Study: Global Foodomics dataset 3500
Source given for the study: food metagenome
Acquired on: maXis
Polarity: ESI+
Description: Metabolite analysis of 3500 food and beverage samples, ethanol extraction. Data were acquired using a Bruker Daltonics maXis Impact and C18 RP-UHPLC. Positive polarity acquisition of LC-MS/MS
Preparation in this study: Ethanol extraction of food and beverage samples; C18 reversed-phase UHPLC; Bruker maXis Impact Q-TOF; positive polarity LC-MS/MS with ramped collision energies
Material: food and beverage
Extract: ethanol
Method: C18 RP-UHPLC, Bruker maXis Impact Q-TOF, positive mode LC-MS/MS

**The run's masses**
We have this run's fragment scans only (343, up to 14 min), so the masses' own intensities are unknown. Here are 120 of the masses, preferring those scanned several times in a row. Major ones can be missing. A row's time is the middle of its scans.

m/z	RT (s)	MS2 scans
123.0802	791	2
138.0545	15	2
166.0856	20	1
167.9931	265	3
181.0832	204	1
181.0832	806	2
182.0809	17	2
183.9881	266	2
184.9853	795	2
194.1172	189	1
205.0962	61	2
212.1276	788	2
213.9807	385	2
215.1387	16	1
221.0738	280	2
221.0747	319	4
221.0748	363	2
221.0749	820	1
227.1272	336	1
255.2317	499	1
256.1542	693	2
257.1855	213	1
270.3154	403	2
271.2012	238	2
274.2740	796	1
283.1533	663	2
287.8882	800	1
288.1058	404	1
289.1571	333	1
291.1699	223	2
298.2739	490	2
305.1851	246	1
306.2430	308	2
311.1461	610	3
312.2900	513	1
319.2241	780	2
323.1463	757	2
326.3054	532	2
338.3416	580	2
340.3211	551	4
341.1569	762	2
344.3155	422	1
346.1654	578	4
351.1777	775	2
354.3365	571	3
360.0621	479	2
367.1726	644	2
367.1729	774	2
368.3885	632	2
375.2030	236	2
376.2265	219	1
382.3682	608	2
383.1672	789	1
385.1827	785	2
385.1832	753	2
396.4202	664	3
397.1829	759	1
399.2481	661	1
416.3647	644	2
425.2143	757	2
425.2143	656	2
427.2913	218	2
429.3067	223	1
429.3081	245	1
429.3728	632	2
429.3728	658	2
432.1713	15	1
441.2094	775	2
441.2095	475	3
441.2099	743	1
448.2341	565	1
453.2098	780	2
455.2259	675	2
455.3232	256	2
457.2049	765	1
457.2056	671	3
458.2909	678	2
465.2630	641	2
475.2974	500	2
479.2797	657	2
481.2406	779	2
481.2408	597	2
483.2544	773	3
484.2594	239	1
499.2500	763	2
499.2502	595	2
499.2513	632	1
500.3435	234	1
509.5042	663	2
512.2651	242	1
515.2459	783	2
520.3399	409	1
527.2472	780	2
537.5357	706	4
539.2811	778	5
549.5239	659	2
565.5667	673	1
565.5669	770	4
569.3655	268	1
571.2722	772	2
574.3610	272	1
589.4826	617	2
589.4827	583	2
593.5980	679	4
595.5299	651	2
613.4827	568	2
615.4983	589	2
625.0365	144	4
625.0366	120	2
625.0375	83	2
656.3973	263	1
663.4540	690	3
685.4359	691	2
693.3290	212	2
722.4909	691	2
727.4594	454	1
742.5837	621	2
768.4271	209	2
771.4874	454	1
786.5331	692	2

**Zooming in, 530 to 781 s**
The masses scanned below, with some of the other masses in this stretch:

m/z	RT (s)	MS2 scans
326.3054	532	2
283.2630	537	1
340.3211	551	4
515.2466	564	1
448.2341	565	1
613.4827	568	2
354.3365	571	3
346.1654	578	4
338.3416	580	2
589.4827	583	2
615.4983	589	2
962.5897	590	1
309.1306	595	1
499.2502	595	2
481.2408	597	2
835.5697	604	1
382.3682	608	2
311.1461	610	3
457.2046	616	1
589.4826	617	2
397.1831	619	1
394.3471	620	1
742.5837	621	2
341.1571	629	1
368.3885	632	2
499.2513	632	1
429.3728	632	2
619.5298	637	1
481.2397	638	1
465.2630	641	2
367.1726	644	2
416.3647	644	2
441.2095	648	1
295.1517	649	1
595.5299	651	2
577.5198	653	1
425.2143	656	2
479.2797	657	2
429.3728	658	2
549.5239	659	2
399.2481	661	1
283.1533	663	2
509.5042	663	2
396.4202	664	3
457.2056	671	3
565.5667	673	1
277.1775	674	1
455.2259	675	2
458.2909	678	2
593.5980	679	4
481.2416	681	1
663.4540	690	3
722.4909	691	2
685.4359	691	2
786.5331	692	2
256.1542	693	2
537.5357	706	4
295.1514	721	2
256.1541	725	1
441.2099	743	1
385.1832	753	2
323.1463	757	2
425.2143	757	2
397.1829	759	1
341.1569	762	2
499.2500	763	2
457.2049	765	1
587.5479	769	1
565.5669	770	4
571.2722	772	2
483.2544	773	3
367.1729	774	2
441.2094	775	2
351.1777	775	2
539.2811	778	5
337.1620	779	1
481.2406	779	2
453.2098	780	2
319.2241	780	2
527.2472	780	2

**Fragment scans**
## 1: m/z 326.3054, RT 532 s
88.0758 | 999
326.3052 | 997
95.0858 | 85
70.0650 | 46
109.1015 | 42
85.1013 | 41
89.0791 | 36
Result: Fragment formulas: 109.1015 C8H13+, 95.0858 C7H11+, 88.0758 C4H10NO+, 85.1013 C6H13+, 70.0650 C4H8N+. Composition C20H40NO2+; not identified further. Estimated probability 1.00.
Structure candidates for C20H39NO2 [M+H]+, most likely first:
- 1-morpholin-4-ylhexadecan-1-one, CCCCCCCCCCCCCCCC(=O)N1CCOCC1 11%
- none of these 89%

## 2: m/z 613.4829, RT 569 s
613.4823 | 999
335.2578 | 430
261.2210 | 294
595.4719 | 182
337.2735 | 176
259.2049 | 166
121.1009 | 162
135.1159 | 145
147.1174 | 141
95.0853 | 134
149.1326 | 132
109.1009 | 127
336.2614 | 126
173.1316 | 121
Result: Fragment formulas: 335.2578 C21H35O3+, 261.2210 C18H29O+. Composition C39H65O5+; not identified further. Estimated probability 1.00. Likely class: Glycerolipids.

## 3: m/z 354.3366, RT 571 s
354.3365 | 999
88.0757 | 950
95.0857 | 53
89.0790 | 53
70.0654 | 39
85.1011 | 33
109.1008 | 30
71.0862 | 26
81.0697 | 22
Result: Assigned product ions: 95.0857 C7H11+, 88.0757 C4H10NO+. Composition C22H44NO2+; not identified further. Estimated probability 1.00.

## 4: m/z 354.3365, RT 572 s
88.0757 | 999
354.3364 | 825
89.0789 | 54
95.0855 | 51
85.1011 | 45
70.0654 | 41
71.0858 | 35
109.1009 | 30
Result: Composition C22H44NO2+; not identified further. Estimated probability 1.00.

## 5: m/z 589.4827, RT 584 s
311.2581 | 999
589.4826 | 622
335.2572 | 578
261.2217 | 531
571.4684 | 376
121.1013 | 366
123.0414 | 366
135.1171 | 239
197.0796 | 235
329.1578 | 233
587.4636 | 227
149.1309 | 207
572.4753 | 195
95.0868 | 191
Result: Fragment formulas: 571.4684 C37H63O4+, 335.2572 C21H35O3+, 311.2581 C19H35O3+, 261.2217 C18H29O+, 135.1171 C10H15+, 121.1013 C9H13+. Composition C37H65O5+; not identified further. Estimated probability 0.99. Likely class: Glycerolipids.

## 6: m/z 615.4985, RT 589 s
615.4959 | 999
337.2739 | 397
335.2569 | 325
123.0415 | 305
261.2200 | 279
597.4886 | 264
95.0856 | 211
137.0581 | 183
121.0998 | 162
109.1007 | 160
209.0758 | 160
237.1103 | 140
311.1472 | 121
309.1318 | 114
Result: Fragments: 597.4886 C39H65O4+, 337.2739 C21H37O3+, 335.2569 C21H35O3+, 261.2200 C18H29O+. Likely formula C39H66O5 ([M+H]+, ion C39H67O5+). Estimated probability 0.91. Likely class: Glycerolipids.

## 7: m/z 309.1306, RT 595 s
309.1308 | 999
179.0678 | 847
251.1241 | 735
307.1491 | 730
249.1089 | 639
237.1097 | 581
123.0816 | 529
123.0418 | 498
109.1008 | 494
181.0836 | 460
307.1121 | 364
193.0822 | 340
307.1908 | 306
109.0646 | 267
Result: Mass differences fit C2H4O2 to 249.1089. Peaks explained: 251.1241 C12H20NaO4+, 249.1089 C12H18NaO4+, 193.0822 C9H14NaO3+, 181.0836 C8H14NaO3+, 179.0678 C8H12NaO3+, 109.1008 C8H13+. Tentative composition C14H22NaO6+. Estimated probability 0.77.

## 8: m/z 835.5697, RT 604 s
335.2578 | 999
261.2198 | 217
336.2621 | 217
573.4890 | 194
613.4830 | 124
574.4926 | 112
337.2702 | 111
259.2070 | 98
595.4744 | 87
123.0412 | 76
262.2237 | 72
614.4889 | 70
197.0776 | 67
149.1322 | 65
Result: By mass alone: 149.1322 C11H17+. No formula scored well. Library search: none.

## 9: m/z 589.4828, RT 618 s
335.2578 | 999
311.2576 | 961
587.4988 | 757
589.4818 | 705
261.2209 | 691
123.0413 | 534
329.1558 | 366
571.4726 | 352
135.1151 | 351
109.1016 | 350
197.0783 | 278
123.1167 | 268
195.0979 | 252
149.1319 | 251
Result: Assigned ions: 335.2578 C21H35O3+, 311.2576 C19H35O3+. Likely formula C37H64O5 ([M+H]+, ion C37H65O5+). Estimated probability 0.98. Likely class: Glycerolipids.

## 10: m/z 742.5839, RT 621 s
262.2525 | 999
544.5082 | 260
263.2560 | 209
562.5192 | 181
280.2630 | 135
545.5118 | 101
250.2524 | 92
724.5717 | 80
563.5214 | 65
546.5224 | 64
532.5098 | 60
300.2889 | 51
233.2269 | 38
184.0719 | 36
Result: Peaks explained: 562.5192 C36H68NO3+, 544.5082 C36H66NO2+, 262.2525 C18H32N+. Likely formula C42H79NO9 ([M+H]+, ion C42H80NO9+). Estimated probability 0.99.

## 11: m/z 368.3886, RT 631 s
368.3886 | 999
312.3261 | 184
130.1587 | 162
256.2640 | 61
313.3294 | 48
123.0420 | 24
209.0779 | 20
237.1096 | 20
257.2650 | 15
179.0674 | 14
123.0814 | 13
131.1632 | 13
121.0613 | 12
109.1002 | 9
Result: Fragments: 312.3261 C20H42NO+, 256.2640 C16H34NO+, 130.1587 C8H20N+, 109.1002 C8H13+. Likely formula C24H49NO ([M+H]+, ion C24H50NO+). Estimated probability 0.97. Likely class: Fatty Acyls.
Structure candidates for C24H49NO [M+H]+, most likely first:
- N,N-dibutylhexadecanamide, CCCCCCCCCCCCCCCC(=O)N(CCCC)CCCC 29%
- CCCCCCCCCCCCCCCC(=O)N(CC(C)C)CC(C)C (in silico) 10%
- none of these 61%

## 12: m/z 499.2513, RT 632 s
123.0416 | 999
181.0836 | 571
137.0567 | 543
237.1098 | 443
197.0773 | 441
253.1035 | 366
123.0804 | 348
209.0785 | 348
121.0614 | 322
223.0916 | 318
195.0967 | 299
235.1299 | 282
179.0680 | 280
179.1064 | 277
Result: No formula scored well. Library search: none.

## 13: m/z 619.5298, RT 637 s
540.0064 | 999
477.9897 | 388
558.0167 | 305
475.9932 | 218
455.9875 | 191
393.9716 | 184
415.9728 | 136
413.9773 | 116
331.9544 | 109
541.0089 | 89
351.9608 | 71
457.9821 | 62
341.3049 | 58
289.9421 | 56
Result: Composition C39H71O5+; not identified further. Much of the strong signal is not assigned to this ion.

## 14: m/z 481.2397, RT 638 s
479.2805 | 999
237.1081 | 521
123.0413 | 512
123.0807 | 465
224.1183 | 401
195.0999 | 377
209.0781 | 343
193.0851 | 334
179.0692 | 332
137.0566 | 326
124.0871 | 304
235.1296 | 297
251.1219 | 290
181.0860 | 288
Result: No formula scored well. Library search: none.

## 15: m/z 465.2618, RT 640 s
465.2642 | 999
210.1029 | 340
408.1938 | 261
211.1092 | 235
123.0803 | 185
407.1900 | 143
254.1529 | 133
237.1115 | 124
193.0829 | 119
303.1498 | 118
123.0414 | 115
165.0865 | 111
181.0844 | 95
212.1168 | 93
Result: No formula scored well. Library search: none.

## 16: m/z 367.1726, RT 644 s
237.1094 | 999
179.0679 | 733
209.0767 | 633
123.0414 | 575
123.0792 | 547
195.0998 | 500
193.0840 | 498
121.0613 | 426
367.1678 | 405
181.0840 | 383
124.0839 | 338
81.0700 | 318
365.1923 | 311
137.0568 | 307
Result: Tentative composition C17H28NaO7+. The call may need more than this one scan. Estimated probability 0.64.

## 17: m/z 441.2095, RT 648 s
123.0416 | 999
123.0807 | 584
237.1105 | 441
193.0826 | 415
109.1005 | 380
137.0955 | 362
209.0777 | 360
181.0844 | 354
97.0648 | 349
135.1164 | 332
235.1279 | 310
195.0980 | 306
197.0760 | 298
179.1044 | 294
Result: Tentative composition C20H34NaO9+. This scan alone may not settle the call. Estimated probability 0.78.

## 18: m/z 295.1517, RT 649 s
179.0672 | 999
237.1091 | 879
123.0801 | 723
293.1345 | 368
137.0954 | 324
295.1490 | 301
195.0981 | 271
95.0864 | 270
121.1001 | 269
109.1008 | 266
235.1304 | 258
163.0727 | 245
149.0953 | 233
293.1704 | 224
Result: Mass differences fit C2H4O2 to 235.1304. Tentative composition C11H23N2O7+. The call may need more than this one scan.

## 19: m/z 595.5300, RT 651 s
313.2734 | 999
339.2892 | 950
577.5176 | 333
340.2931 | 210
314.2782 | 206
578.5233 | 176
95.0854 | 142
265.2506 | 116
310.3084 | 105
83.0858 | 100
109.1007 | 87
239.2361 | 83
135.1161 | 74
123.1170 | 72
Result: Peaks explained: 577.5176 C37H69O4+, 339.2892 C21H39O3+, 313.2734 C19H37O3+, 265.2506 C18H33O+, 95.0854 C7H11+, 83.0858 C6H11+. Tentative composition C37H71O5+.

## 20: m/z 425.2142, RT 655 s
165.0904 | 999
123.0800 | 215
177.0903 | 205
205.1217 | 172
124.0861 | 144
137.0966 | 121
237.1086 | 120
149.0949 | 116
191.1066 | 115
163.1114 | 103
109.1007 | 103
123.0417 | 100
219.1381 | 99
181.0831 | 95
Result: Likely formula C20H34O8 ([M+Na]+, ion C20H34NaO8+). This scan alone may not settle the call. Estimated probability 0.72.

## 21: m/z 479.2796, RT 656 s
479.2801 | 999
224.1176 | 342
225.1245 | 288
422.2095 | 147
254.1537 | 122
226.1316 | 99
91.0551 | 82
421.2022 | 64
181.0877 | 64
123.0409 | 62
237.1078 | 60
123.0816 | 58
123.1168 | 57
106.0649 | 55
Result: By mass alone: 123.1168 C9H15+, 106.0649 C7H8N+. No formula scored well. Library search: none.

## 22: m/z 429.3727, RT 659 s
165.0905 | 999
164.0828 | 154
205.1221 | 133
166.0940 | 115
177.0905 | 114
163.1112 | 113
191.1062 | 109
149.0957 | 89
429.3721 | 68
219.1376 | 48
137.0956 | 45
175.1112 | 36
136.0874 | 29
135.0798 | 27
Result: Fragment formulas: 205.1221 C13H17O2+, 177.0905 C11H13O2+, 165.0905 C10H13O2+. Likely formula C29H48O2 ([M+H]+, ion C29H49O2+). Estimated probability 0.74. Likely class: Prenol lipids.

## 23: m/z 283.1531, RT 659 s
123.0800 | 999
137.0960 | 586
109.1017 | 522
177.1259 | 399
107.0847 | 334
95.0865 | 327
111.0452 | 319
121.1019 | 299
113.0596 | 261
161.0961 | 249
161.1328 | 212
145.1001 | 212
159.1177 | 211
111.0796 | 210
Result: Fragments: 177.1259 C12H17O+, 161.0961 C11H13O+, 137.0960 C9H13O+, 113.0596 C6H9O2+, 109.1017 C8H13+, 107.0847 C8H11+. Likely artemisinin, CC1CCC2C(C)C(=O)OC3OC4(C)CCC1C32OO4 (C15H22O5, [M+H]+). Estimated probability 0.71.
Structure candidates for C15H22O5 [M+H]+, most likely first:
- artemisinin, CC1CCC2C(C)C(=O)OC3OC4(C)CCC1C32OO4 71%
- CC1CCC2CC(=O)OC3(C)OC4(C)CCC1C23OO4 5%
- CC1CCC23OOC(C)(O2)C2OC3(C1)C(C)C(=O)C2C 4%
- CC1COC2OC3(C)CCC4C(C)C(=O)CC1C24OO3 3%
- none of these 17%

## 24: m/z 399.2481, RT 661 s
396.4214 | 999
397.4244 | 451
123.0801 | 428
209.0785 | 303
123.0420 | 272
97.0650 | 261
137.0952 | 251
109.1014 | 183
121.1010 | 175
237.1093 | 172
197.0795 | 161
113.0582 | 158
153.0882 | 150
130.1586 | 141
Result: By mass alone: 130.1586 C8H20N+, 121.1010 C9H13+, 109.1014 C8H13+, 97.0650 C6H9O+. No formula scored well. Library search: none.

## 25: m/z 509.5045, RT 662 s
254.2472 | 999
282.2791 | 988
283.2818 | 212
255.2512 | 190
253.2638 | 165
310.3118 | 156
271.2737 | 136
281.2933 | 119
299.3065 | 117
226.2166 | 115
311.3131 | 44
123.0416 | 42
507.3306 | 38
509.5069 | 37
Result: Assigned ions: 282.2791 C18H36NO+, 281.2933 C18H37N2+, 271.2737 C16H35N2O+, 254.2472 C16H32NO+, 253.2638 C16H33N2+, 226.2166 C14H28NO+. Likely formula C32H64N2O2 ([M+H]+, ion C32H65N2O2+). Estimated probability 0.94. Likely class: Fatty Acyls.
Structure candidates for C32H64N2O2 [M+H]+, most likely first:
- N-[2-(tetradecanoylamino)ethyl]hexadecanamide, CCCCCCCCCCCCCCCC(=O)NCCNC(=O)CCCCCCCCCCCCC 50%
- none of these 50%

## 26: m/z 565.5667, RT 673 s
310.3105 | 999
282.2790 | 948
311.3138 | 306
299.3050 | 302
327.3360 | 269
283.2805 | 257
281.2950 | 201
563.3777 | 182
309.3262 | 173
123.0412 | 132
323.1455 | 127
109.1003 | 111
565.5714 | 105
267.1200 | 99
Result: Fragments: 310.3105 C20H40NO+, 282.2790 C18H36NO+. Tentatively N-[2-(hexadecanoylamino)ethyl]octadecanamide, CCCCCCCCCCCCCCCCCC(=O)NCCNC(=O)CCCCCCCCCCCCCCC or a related isomer (C36H72N2O2, [M+H]+). Estimated probability 0.52.
Structure candidates for C36H72N2O2 [M+H]+, most likely first:
- N-[2-(hexadecanoylamino)ethyl]octadecanamide, CCCCCCCCCCCCCCCCCC(=O)NCCNC(=O)CCCCCCCCCCCCCCC 40%
- none of these 60%

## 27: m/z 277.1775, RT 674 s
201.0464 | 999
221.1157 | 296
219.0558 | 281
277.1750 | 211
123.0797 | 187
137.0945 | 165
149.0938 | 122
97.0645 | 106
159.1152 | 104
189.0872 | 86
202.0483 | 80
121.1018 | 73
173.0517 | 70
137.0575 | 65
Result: No formula scored well. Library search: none.

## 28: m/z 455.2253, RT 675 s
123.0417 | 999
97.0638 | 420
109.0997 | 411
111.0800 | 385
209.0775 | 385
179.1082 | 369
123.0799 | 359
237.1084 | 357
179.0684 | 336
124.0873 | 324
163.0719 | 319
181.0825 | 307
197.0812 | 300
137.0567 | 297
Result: Tentative composition C21H36NaO9+. This scan alone may not settle the call. Estimated probability 0.72.

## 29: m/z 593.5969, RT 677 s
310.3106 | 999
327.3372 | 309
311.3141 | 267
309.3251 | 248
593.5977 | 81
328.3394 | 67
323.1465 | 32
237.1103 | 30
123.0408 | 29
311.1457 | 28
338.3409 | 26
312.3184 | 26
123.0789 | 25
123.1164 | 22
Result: Assigned ions: 327.3372 C20H43N2O+, 310.3106 C20H40NO+, 309.3251 C20H41N2+. Likely CCCCCCCCCCCCCCCCCC(=O)NCCNC(=O)CCCCCCCCCCCCCCCCC or a close isomer (C38H76N2O2, [M+H]+). Estimated probability 0.73.

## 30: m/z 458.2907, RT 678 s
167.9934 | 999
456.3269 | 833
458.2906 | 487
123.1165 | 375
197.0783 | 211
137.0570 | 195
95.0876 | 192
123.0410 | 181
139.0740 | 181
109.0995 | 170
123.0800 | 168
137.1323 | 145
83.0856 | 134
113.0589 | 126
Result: Tentative composition C27H40NO5+. The call may need more than this one scan.

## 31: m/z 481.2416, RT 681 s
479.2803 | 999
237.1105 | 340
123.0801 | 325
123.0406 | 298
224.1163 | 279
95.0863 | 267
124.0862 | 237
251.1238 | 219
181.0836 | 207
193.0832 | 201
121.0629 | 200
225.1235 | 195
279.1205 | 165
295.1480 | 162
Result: By mass alone: 124.0862 C6H10N3+. No formula scored well. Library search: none.

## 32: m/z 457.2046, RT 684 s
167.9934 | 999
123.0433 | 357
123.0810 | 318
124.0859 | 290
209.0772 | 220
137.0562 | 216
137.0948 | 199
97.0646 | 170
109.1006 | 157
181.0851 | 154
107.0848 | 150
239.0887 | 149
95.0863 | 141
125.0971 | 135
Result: By mass alone: 124.0859 C6H10N3+, 109.1006 C8H13+, 107.0848 C8H11+, 97.0646 C6H9O+. No formula scored well. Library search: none.

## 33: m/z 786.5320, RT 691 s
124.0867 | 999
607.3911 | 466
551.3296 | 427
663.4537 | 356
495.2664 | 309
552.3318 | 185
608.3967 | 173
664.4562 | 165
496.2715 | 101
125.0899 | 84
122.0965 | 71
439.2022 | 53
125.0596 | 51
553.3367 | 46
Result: By mass alone: 125.0596 C7H9O2+, 122.0965 C8H12N+. No formula scored well. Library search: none.

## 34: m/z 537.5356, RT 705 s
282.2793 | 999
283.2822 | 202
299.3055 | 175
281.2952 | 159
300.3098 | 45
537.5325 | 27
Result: Assigned product ions: 299.3055 C18H39N2O+, 282.2793 C18H36NO+. Tentatively N-[2-(hexadecanoylamino)ethyl]hexadecanamide, CCCCCCCCCCCCCCCC(=O)NCCNC(=O)CCCCCCCCCCCCCCC or a related isomer (C34H68N2O2, [M+H]+). Estimated probability 0.68.

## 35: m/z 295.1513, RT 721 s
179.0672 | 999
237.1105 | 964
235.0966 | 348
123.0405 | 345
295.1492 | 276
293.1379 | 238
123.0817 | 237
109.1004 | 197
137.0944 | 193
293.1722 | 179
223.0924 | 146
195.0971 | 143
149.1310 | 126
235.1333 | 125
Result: Tentative composition C14H24NaO5+. This scan alone may not settle the call.

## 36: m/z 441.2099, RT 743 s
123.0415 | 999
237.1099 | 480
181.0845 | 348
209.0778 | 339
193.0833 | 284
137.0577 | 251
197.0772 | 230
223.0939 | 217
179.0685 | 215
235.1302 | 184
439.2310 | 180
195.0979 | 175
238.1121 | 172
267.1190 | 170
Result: Likely formula C20H34O9 ([M+Na]+, ion C20H34NaO9+). This scan alone may not settle the call. Estimated probability 0.80.

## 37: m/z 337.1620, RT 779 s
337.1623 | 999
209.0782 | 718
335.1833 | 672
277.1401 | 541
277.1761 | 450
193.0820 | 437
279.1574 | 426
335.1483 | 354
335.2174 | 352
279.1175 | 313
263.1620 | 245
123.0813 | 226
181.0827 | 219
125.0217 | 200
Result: Mass differences fit C2H4O2 to 277.1401. Tentative composition C16H26NaO6+. The call may need more than this one scan. Estimated probability 0.68.

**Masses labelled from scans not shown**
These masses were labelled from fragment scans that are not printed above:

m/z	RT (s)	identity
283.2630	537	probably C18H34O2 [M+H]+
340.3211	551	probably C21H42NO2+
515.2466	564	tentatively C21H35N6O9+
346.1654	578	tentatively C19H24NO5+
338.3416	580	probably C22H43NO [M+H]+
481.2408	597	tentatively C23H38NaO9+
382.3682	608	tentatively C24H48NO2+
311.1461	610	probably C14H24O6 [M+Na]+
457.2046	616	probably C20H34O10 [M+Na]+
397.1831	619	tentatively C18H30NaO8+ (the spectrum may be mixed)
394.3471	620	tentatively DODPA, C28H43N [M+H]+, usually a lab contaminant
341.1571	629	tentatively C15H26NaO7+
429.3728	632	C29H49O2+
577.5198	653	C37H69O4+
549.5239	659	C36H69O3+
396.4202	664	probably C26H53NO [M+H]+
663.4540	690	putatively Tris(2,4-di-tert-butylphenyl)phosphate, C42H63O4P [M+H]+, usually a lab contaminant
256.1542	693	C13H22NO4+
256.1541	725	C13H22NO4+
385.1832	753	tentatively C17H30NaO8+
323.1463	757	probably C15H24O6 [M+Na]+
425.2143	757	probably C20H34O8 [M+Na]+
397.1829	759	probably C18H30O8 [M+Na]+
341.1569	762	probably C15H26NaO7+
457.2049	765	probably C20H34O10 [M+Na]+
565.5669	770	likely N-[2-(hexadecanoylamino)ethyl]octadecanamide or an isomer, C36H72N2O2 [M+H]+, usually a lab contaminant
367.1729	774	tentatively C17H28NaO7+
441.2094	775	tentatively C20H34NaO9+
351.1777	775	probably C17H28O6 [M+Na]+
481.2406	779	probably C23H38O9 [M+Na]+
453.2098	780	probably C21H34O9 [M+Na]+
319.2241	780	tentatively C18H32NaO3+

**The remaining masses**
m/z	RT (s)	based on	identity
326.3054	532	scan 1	C20H40NO2+
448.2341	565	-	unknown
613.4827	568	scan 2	C39H65O5+
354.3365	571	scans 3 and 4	C22H44NO2+
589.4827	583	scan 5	C37H65O5+
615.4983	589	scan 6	probably C39H66O5 [M+H]+
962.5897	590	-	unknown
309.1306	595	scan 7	tentatively C14H22NaO6+
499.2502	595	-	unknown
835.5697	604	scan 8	unknown
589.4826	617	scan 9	probably C37H64O5 [M+H]+
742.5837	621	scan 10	probably C42H79NO9 [M+H]+
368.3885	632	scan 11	probably C24H49NO [M+H]+
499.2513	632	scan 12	unknown
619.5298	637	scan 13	probably C39H71O5+ (the spectrum may be mixed)
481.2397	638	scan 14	unknown
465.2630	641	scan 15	unknown
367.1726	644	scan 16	tentatively C17H28NaO7+
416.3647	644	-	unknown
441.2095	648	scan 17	tentatively C20H34NaO9+
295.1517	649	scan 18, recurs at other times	tentatively C11H23N2O7+ (perhaps background, or a peak's tail)
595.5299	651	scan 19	tentatively C37H71O5+
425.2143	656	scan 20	probably C20H34O8 [M+Na]+
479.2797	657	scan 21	unknown
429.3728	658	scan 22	probably C29H48O2 [M+H]+
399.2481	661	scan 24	unknown
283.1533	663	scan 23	likely artemisinin, C15H22O5 [M+H]+
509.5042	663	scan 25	probably C32H64N2O2 [M+H]+
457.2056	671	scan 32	unknown
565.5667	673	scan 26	tentatively N-[2-(hexadecanoylamino)ethyl]octadecanamide or an isomer, C36H72N2O2 [M+H]+, usually a lab contaminant
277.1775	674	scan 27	unknown
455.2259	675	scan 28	tentatively C21H36NaO9+
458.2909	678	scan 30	tentatively C27H40NO5+
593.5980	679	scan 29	likely CCCCCCCCCCCCCCCCCC(=O)NCCNC(=O)CCCCCCCCCCCCCCCCC or an isomer, C38H76N2O2 [M+H]+, usually a lab contaminant
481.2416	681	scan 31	unknown
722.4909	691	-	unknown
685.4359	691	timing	probably [M+Na]+ of the molecule that gives 663.4540 (putatively Tris(2,4-di-tert-butylphenyl)phosphate), usually a lab contaminant
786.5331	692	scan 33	unknown
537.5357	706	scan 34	tentatively N-[2-(hexadecanoylamino)ethyl]hexadecanamide or an isomer, C34H68N2O2 [M+H]+, usually a lab contaminant
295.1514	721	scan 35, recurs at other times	tentatively C14H24NaO5+ (perhaps background, or a peak's tail)
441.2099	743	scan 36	probably C20H34O9 [M+Na]+
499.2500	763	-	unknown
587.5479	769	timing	probably [M+Na]+ of the molecule that gives 565.5669 (likely N-[2-(hexadecanoylamino)ethyl]octadecanamide or an isomer), usually a lab contaminant
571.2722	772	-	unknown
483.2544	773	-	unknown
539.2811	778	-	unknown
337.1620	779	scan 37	tentatively C16H26NaO6+
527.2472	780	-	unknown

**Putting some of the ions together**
- At 690 s, 2 masses probably come from one molecule, putatively Tris(2,4-di-tert-butylphenyl)phosphate (C42H63O4P), usually a lab contaminant: 663.4540 [M+H]+ and 685.4359 [M+Na]+.
- At 770 s, 2 masses probably come from one molecule, likely N-[2-(hexadecanoylamino)ethyl]octadecanamide or an isomer (C36H72N2O2), usually a lab contaminant: 565.5669 [M+H]+ and 587.5479 [M+Na]+.